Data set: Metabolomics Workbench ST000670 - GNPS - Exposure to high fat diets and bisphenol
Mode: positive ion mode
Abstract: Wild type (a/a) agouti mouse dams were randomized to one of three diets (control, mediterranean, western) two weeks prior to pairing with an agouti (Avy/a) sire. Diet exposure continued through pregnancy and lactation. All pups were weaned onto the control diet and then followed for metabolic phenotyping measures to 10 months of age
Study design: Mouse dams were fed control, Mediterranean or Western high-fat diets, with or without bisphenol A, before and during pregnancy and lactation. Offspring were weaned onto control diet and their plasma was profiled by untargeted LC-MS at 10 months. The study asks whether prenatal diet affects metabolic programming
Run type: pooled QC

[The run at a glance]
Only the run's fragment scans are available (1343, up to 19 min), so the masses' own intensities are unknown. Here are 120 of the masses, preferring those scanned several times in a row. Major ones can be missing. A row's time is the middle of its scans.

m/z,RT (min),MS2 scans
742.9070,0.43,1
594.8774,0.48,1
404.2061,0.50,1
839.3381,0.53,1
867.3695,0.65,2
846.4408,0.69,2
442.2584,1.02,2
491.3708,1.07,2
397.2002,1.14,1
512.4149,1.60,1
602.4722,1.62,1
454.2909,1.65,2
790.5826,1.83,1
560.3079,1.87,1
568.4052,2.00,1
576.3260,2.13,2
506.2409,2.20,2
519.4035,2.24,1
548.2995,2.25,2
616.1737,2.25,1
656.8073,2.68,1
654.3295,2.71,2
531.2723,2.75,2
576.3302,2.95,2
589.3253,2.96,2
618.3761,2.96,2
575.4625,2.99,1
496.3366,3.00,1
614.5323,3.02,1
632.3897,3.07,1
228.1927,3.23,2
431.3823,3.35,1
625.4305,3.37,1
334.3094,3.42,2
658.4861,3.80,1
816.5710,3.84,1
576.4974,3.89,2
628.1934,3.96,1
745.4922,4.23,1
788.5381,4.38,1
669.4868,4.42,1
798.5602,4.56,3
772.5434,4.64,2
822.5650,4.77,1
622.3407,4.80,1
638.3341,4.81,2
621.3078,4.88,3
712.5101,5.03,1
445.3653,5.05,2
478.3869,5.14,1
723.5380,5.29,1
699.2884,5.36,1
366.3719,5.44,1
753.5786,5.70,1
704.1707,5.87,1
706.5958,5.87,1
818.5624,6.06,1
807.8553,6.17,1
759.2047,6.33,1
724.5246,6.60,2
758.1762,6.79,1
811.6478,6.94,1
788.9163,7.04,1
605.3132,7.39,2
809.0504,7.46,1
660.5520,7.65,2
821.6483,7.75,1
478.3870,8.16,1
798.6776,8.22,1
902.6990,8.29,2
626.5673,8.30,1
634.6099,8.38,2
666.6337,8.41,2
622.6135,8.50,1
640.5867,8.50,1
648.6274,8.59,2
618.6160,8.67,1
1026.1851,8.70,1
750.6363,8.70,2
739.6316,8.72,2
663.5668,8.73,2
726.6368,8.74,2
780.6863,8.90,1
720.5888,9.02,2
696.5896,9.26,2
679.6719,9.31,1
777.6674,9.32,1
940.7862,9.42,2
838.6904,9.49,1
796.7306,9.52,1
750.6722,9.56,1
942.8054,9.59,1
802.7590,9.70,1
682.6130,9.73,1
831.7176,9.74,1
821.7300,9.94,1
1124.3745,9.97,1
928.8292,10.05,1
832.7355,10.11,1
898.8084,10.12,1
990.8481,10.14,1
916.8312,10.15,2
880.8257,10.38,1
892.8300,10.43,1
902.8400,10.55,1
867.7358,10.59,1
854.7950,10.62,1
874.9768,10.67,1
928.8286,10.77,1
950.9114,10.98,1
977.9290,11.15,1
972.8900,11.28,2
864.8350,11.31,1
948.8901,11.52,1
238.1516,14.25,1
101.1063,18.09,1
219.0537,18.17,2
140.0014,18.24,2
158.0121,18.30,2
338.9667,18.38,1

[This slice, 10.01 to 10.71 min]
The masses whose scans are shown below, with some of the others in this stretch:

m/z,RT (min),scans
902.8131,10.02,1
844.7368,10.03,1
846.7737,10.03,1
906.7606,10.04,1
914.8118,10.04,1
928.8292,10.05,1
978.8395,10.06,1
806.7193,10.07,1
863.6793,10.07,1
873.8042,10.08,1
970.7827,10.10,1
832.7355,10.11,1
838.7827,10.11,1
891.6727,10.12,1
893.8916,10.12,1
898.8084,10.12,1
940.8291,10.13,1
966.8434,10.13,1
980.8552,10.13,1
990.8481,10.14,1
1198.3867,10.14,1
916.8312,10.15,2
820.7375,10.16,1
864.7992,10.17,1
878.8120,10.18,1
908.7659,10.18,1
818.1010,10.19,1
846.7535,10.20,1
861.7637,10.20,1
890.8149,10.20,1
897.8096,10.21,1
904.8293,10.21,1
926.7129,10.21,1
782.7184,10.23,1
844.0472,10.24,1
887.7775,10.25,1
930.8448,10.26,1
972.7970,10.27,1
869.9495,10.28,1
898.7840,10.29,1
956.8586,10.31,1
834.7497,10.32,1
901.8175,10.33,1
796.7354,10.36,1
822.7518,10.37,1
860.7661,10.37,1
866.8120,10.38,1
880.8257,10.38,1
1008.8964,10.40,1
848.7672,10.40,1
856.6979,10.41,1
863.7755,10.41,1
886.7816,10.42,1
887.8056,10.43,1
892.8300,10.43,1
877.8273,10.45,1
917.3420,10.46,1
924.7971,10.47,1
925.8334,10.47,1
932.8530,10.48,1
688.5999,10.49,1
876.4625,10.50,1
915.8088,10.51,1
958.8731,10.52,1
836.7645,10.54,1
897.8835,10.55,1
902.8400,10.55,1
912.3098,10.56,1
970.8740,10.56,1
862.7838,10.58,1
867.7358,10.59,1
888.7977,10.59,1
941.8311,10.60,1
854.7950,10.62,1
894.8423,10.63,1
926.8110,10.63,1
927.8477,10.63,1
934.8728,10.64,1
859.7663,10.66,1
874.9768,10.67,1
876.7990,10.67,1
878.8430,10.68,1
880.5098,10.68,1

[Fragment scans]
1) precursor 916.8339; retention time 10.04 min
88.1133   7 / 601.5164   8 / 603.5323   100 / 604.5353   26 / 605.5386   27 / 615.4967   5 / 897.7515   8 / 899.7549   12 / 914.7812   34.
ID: Ion formula probably C58H110NO6+.
Peak assignments:
601.5164: C39H69O4+
603.5323: C39H71O4+

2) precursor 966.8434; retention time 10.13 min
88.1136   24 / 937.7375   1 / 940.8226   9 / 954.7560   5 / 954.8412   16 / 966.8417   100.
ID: Ion formula probably C62H112NO6+. This scan alone may not settle the call.

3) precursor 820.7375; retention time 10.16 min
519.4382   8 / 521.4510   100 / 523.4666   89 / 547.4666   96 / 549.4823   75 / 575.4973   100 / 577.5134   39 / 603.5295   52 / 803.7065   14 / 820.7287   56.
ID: Level 3: TG 48:2 | C51H94O6 | [M+NH4]+.
Peak assignments:
519.4382: C33H59O4+
803.7065: C51H95O6+ (NH3 lost)
820.7287: precursor

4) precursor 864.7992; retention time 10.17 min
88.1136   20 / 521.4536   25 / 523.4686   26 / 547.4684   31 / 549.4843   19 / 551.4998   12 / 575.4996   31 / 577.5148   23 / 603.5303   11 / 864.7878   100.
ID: Formula only (level 4): ion C54H106NO6+; adduct uncertain.
Peak assignments:
521.4536: C33H61O4+
523.4686: C33H63O4+
549.4843: C35H65O4+
551.4998: C35H67O4+
577.5148: C37H69O4+

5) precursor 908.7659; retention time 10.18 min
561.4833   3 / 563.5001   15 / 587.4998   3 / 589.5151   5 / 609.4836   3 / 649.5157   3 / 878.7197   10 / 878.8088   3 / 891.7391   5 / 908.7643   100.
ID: Composition C58H102NO6+; not identified further. Estimated probability 0.98. Likely class: Glycerolipids.
Peak assignments:
563.5001: C36H67O4+
587.4998: C38H67O4+
589.5151: C38H69O4+
609.4836: C40H65O4+
649.5157: C43H69O4+
878.7197: C56H96NO6+ (C2H6 lost)
891.7391: C58H99O6+ (NH3 lost)
908.7643: precursor

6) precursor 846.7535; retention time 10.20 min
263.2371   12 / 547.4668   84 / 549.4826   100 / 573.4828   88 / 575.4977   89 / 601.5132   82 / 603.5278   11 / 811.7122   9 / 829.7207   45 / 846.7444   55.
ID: triacylglycerol; TG 50:3; C53H96O6; [M+NH4]+.
Peak assignments:
263.2371: C18H31O+
811.7122: C53H95O5+ (H2O + NH3 lost)
846.7444: precursor

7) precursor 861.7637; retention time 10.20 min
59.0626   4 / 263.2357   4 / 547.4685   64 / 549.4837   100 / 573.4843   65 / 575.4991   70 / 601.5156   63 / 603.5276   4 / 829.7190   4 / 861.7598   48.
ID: Formula only (level 4): ion C53H101N2O6+; adduct uncertain.
Peak assignments:
263.2357: C18H31O+
575.4991: C32H67N2O6+
603.5276: C34H71N2O6+
861.7598: precursor

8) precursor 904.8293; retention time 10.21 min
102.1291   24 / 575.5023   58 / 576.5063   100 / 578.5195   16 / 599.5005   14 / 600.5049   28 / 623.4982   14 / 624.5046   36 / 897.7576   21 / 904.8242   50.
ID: Composition C57H110NO6+; not identified further. This scan alone may not settle the call.

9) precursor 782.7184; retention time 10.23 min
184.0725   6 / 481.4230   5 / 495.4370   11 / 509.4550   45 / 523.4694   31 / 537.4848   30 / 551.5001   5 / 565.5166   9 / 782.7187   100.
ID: Level 3: TG 45:0 | C48H92O6 | [M+NH4]+.
Peak assignments:
481.4230: C30H57O4+
509.4550: C32H61O4+
523.4694: C33H63O4+
537.4848: C34H65O4+
551.5001: C35H67O4+
565.5166: C36H69O4+
782.7187: precursor

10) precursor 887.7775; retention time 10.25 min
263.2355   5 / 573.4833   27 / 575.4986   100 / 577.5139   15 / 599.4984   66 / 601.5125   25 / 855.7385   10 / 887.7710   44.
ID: Ion formula probably C55H103N2O6+. This ion alone may not settle the call. Estimated probability 0.87.
Peak assignments:
263.2355: C18H31O+
573.4833: C32H65N2O6+
575.4986: C32H67N2O6+
577.5139: C32H69N2O6+
599.4984: C34H67N2O6+
601.5125: C34H69N2O6+
887.7710: precursor

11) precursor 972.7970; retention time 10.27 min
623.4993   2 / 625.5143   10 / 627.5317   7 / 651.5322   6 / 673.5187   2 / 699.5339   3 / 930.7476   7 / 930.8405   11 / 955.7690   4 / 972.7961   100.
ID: Ion formula probably C63H106NO6+. Estimated probability 0.89.
Peak assignments:
623.4993: C41H67O4+
627.5317: C41H71O4+
651.5322: C43H71O4+
673.5187: C45H69O4+
699.5339: C47H71O4+
930.7476: C60H100NO6+ (C3H6 lost)
955.7690: C63H103O6+ (NH3 lost)
972.7961: precursor

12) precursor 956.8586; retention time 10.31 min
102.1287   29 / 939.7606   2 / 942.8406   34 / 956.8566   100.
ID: Ion formula probably C61H114NO6+. This scan alone may not settle the call.

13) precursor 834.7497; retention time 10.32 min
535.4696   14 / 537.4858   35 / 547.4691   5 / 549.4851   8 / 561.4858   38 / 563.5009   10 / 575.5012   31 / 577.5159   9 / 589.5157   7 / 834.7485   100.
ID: Level 3: TG 49:2 | C52H96O6 | [M+NH4]+.
Peak assignments:
535.4696: C34H63O4+
537.4858: C34H65O4+
547.4691: C35H63O4+
549.4851: C35H65O4+
561.4858: C36H65O4+
563.5009: C36H67O4+
575.5012: C37H67O4+
577.5159: C37H69O4+
589.5157: C38H69O4+
834.7485: precursor

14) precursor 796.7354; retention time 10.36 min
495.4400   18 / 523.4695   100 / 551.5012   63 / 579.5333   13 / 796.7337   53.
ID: [M+NH4]+ of TG 46:0, C49H94O6 (rule-based lipid annotation).
Peak assignments:
495.4400: C31H59O4+
523.4695: C33H63O4+
551.5012: C35H67O4+
579.5333: C37H71O4+
796.7337: precursor

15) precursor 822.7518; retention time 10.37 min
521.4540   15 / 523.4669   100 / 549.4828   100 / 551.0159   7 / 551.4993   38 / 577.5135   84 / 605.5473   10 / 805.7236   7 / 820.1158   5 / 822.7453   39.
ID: Level 3: TG 48:1 | C51H96O6 | [M+NH4]+.
Peak assignments:
521.4540: C33H61O4+
605.5473: C39H73O4+
805.7236: C51H97O6+ (NH3 lost)
822.7453: precursor

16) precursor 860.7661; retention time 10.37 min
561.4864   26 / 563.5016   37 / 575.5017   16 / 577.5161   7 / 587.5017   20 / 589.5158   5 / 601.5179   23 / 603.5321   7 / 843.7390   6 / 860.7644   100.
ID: Lipid: TG 51:3 (C54H98O6, [M+NH4]+).
Peak assignments:
561.4864: C36H65O4+
563.5016: C36H67O4+
575.5017: C37H67O4+
577.5161: C37H69O4+
587.5017: C38H67O4+
589.5158: C38H69O4+
601.5179: C39H69O4+
603.5321: C39H71O4+
843.7390: C54H99O6+ (NH3 lost)
860.7644: precursor

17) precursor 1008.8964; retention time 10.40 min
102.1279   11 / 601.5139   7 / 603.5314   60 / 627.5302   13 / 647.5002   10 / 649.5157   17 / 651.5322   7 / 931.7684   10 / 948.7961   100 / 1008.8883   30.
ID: Ion formula probably C65H118NO6+. Much of the strong signal is not assigned to this ion.

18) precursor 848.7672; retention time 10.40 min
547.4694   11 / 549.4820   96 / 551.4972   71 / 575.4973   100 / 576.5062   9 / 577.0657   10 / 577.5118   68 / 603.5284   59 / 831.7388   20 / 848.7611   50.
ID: triacylglycerol; TG 50:2; C53H98O6; [M+NH4]+. Sum composition; the individual chains are not resolved.
Peak assignments:
547.4694: C35H63O4+
831.7388: C53H99O6+ (NH3 lost)
848.7611: precursor

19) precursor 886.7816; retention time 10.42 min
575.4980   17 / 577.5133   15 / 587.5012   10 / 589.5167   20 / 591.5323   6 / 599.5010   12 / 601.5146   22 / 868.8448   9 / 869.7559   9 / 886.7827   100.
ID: [M+NH4]+ of TG 53:4, C56H100O6 (rule-based lipid annotation).
Peak assignments:
587.5012: C38H67O4+
589.5167: C38H69O4+
591.5323: C38H71O4+
599.5010: C39H67O4+
601.5146: C39H69O4+
869.7559: C56H101O6+ (NH3 lost)
886.7827: precursor

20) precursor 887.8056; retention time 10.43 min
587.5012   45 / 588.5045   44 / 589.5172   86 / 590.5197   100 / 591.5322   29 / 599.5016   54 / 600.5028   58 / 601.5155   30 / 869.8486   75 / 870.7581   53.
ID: Ion formula probably C57H107O6+. This scan alone may not settle the call.

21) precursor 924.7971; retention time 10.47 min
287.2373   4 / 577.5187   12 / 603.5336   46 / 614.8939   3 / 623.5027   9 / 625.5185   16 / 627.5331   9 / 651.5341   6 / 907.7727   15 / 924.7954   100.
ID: Level 3: TG 56:6 | C59H102O6 | [M+NH4]+.
Peak assignments:
287.2373: C20H31O+
577.5187: C37H69O4+
603.5336: C39H71O4+
623.5027: C41H67O4+
625.5185: C41H69O4+
627.5331: C41H71O4+
651.5341: C43H71O4+
907.7727: C59H103O6+ (NH3 lost)
924.7954: precursor

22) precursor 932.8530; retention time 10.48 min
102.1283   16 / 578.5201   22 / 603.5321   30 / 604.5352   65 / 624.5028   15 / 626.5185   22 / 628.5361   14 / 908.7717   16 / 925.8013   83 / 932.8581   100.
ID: Ion formula probably C59H112NO6+. What was isolated is the M+2 isotope of that ion.

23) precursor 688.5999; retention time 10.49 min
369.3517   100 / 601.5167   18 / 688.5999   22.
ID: Level 3: CE 20:5 | C47H74O2 | [M+NH4]+.
Peak assignments:
369.3517: C27H45+
688.5999: precursor

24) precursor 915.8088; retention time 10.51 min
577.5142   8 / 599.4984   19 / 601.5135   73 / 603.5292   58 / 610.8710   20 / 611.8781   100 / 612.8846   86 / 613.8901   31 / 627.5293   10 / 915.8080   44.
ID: Ion formula probably C57H107N2O6+. This ion alone may not settle the call. Much of the strong signal is not assigned to this ion.

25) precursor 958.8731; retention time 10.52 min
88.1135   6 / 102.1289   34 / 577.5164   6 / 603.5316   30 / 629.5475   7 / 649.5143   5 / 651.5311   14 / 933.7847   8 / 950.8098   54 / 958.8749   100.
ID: Ion formula probably C61H116NO6+. This scan alone may not settle the call.

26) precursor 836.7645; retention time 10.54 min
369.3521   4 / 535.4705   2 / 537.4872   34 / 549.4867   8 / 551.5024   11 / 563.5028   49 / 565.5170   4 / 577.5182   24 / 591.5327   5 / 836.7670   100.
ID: triacylglycerol; TG 49:1; C52H98O6; [M+NH4]+.
Peak assignments:
369.3521: C27H45+
535.4705: C34H63O4+
537.4872: C34H65O4+
549.4867: C35H65O4+
551.5024: C35H67O4+
563.5028: C36H67O4+
565.5170: C36H69O4+
577.5182: C37H69O4+
591.5327: C38H71O4+
836.7670: precursor

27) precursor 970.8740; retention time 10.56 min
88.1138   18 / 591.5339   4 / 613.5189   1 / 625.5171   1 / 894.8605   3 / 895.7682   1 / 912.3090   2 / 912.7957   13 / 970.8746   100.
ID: Ion formula probably C62H116NO6+. Estimated probability 0.89. Likely class: Glycerolipids. This scan alone may not settle the call.
Peak assignments:
591.5339: C38H71O4+
613.5189: C40H69O4+
894.8605: C60H112NO3+ (C2H4O3 lost)
912.7957: C58H106NO6+ (C4H10 lost)
970.8746: precursor

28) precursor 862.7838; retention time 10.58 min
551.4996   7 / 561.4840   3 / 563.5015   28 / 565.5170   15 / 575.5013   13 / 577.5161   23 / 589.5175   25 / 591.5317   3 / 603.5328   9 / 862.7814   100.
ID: [M+NH4]+ of TG 51:2, C54H100O6 (rule-based lipid annotation).
Peak assignments:
551.4996: C35H67O4+
561.4840: C36H65O4+
563.5015: C36H67O4+
565.5170: C36H69O4+
575.5013: C37H67O4+
577.5161: C37H69O4+
589.5175: C38H69O4+
591.5317: C38H71O4+
603.5328: C39H71O4+
862.7814: precursor

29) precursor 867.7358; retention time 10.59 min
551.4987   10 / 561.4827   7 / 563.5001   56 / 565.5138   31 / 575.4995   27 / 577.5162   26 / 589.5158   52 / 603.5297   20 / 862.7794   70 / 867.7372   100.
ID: Elutes with scan 28, and together they fit one molecule, C54H100O6, as [M+NH4]+ there and [M+Na]+ here. So this ion is probably C54H100NaO6+.
Peak assignments:
551.4987: C33H68NaO4+
561.4827: C34H66NaO4+
565.5138: C34H70NaO4+
603.5297: C37H72NaO4+
867.7372: precursor

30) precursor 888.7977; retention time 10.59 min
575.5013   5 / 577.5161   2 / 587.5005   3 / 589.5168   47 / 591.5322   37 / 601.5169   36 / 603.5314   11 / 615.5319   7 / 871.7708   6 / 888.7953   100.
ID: triacylglycerol; TG 53:3; C56H102O6; [M+NH4]+.
Peak assignments:
575.5013: C37H67O4+
577.5161: C37H69O4+
587.5005: C38H67O4+
589.5168: C38H69O4+
591.5322: C38H71O4+
601.5169: C39H69O4+
603.5314: C39H71O4+
615.5319: C40H71O4+
871.7708: C56H103O6+ (NH3 lost)
888.7953: precursor

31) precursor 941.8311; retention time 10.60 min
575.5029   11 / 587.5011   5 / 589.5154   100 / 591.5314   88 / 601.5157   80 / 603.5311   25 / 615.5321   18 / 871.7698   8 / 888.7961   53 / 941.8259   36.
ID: Ion formula probably C59H109N2O6+. This ion alone may not settle the call. Estimated probability 0.80.
Peak assignments:
575.5029: C37H67O4+
888.7961: C56H106NO6+ (C3H3N lost)
941.8259: precursor

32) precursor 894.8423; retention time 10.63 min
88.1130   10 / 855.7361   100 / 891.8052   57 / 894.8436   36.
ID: Ion formula probably C56H112NO6+. Much of the strong signal is not assigned to this ion.

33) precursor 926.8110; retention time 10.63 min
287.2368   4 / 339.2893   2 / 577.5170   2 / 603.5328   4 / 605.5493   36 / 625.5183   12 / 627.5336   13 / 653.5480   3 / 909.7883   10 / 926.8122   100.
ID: Level 3: TG 56:5 | C59H104O6 | [M+NH4]+. Sum composition; the individual chains are not resolved.
Peak assignments:
287.2368: C20H31O+
339.2893: C21H39O3+
577.5170: C37H69O4+
603.5328: C39H71O4+
605.5493: C39H73O4+
625.5183: C41H69O4+
627.5336: C41H71O4+
653.5480: C43H73O4+
909.7883: C59H105O6+ (NH3 lost)
926.8122: precursor

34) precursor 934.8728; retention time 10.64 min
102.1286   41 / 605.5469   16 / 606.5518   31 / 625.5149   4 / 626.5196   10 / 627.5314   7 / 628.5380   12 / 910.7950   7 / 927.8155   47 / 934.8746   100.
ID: Ion formula probably C59H116NO6+. This scan alone may not settle the call.

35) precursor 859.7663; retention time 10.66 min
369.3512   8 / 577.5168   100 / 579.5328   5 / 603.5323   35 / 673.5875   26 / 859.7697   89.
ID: Likely formula C55H102O6 ([M+H]+, ion C55H103O6+). Estimated probability 0.96.
Peak assignments:
369.3512: C27H45+
577.5168: C37H69O4+
579.5328: C37H71O4+
603.5323: C39H71O4+
859.7697: precursor

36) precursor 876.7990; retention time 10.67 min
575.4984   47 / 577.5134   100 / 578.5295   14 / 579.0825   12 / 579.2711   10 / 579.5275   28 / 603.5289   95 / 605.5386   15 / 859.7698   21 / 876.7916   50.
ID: Elutes with scan 35, and together they fit one molecule, C55H102O6, as [M+H]+ there and [M+NH4]+ here. [M+NH4]+ of TG 52:2, C55H102O6 (rule-based lipid annotation).
Peak assignments:
605.5386: C38H71NO4+•
859.7698: C55H103O6+ (NH3 lost)
876.7916: precursor

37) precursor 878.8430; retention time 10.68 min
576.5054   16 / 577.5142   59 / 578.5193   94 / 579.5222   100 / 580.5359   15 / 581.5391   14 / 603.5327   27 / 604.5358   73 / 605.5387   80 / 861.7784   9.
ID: Ion formula probably C56H112NO5+. Much of the strong signal is not assigned to this ion.

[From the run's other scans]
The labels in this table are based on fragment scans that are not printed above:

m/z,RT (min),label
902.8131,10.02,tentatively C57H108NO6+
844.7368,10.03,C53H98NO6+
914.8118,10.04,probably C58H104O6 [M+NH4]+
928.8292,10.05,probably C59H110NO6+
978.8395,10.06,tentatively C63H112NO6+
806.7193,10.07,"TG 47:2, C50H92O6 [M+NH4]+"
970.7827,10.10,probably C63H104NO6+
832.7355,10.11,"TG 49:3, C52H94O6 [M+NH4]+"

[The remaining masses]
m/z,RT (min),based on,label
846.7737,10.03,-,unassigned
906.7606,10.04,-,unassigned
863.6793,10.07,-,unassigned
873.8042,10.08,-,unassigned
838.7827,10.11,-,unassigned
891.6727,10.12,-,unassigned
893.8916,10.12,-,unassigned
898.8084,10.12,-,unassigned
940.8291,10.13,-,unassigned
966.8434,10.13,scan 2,tentatively C62H112NO6+
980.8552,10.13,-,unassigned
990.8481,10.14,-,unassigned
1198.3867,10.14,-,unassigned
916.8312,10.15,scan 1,tentatively C58H110NO6+
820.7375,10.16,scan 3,"TG 48:2, C51H94O6 [M+NH4]+"
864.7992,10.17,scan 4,C54H106NO6+
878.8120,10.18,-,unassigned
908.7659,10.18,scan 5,C58H102NO6+
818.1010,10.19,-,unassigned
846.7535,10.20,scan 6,"TG 50:3, C53H96O6 [M+NH4]+"
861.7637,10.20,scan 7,C53H101N2O6+
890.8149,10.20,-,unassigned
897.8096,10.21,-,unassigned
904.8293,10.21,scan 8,probably C57H110NO6+
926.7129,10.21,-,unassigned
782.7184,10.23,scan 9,"TG 45:0, C48H92O6 [M+NH4]+"
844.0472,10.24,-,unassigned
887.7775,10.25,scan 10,tentatively C55H103N2O6+
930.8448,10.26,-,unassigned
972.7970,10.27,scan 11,tentatively C63H106NO6+
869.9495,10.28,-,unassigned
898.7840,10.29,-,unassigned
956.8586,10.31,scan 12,tentatively C61H114NO6+
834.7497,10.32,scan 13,"TG 49:2, C52H96O6 [M+NH4]+"
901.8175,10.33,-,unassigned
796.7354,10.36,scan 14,"TG 46:0, C49H94O6 [M+NH4]+"
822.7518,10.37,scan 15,"TG 48:1, C51H96O6 [M+NH4]+"
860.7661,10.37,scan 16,"TG 51:3, C54H98O6 [M+NH4]+"
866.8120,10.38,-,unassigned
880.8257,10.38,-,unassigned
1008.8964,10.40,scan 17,tentatively C65H118NO6+ (the spectrum may be mixed)
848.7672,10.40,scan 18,"TG 50:2, C53H98O6 [M+NH4]+"
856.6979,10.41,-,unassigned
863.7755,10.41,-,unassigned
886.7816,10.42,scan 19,"TG 53:4, C56H100O6 [M+NH4]+"
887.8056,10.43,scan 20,tentatively C57H107O6+
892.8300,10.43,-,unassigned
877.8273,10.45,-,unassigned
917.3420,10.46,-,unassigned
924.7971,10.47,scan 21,"TG 56:6, C59H102O6 [M+NH4]+"
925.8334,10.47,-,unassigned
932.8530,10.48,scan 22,perhaps an isotope peak of C59H112NO6+
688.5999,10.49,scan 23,"CE 20:5, C47H74O2 [M+NH4]+"
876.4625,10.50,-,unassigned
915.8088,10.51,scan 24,tentatively C57H107N2O6+ (the spectrum may be mixed)
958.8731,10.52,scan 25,tentatively C61H116NO6+
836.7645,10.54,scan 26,"TG 49:1, C52H98O6 [M+NH4]+"
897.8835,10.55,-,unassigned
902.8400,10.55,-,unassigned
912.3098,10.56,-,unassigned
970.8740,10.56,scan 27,tentatively C62H116NO6+
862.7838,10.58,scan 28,"TG 51:2, C54H100O6 [M+NH4]+"
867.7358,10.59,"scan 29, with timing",probably [M+Na]+ of the molecule that gives 862.7838 (TG 51:2)
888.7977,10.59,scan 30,"TG 53:3, C56H102O6 [M+NH4]+"
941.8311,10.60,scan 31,tentatively C59H109N2O6+
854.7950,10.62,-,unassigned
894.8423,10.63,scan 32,tentatively C56H112NO6+ (the spectrum may be mixed)
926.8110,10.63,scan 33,"TG 56:5, C59H104O6 [M+NH4]+"
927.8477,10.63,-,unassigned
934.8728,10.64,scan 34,tentatively C59H116NO6+
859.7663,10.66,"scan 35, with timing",probably [M+H]+ of the molecule that gives 876.7990 (TG 52:2)
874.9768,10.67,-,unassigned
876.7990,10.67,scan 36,"TG 52:2, C55H102O6 [M+NH4]+"
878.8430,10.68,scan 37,tentatively C56H112NO5+ (the spectrum may be mixed)
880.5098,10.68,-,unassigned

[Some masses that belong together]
- At 10.58 min, 2 masses probably come from one molecule, TG 51:2 (C54H100O6): 862.7838 [M+NH4]+ and 867.7358 [M+Na]+.
- At 10.67 min, 2 masses probably come from one molecule, TG 52:2 (C55H102O6): 876.7990 [M+NH4]+ and 859.7663 [M+H]+.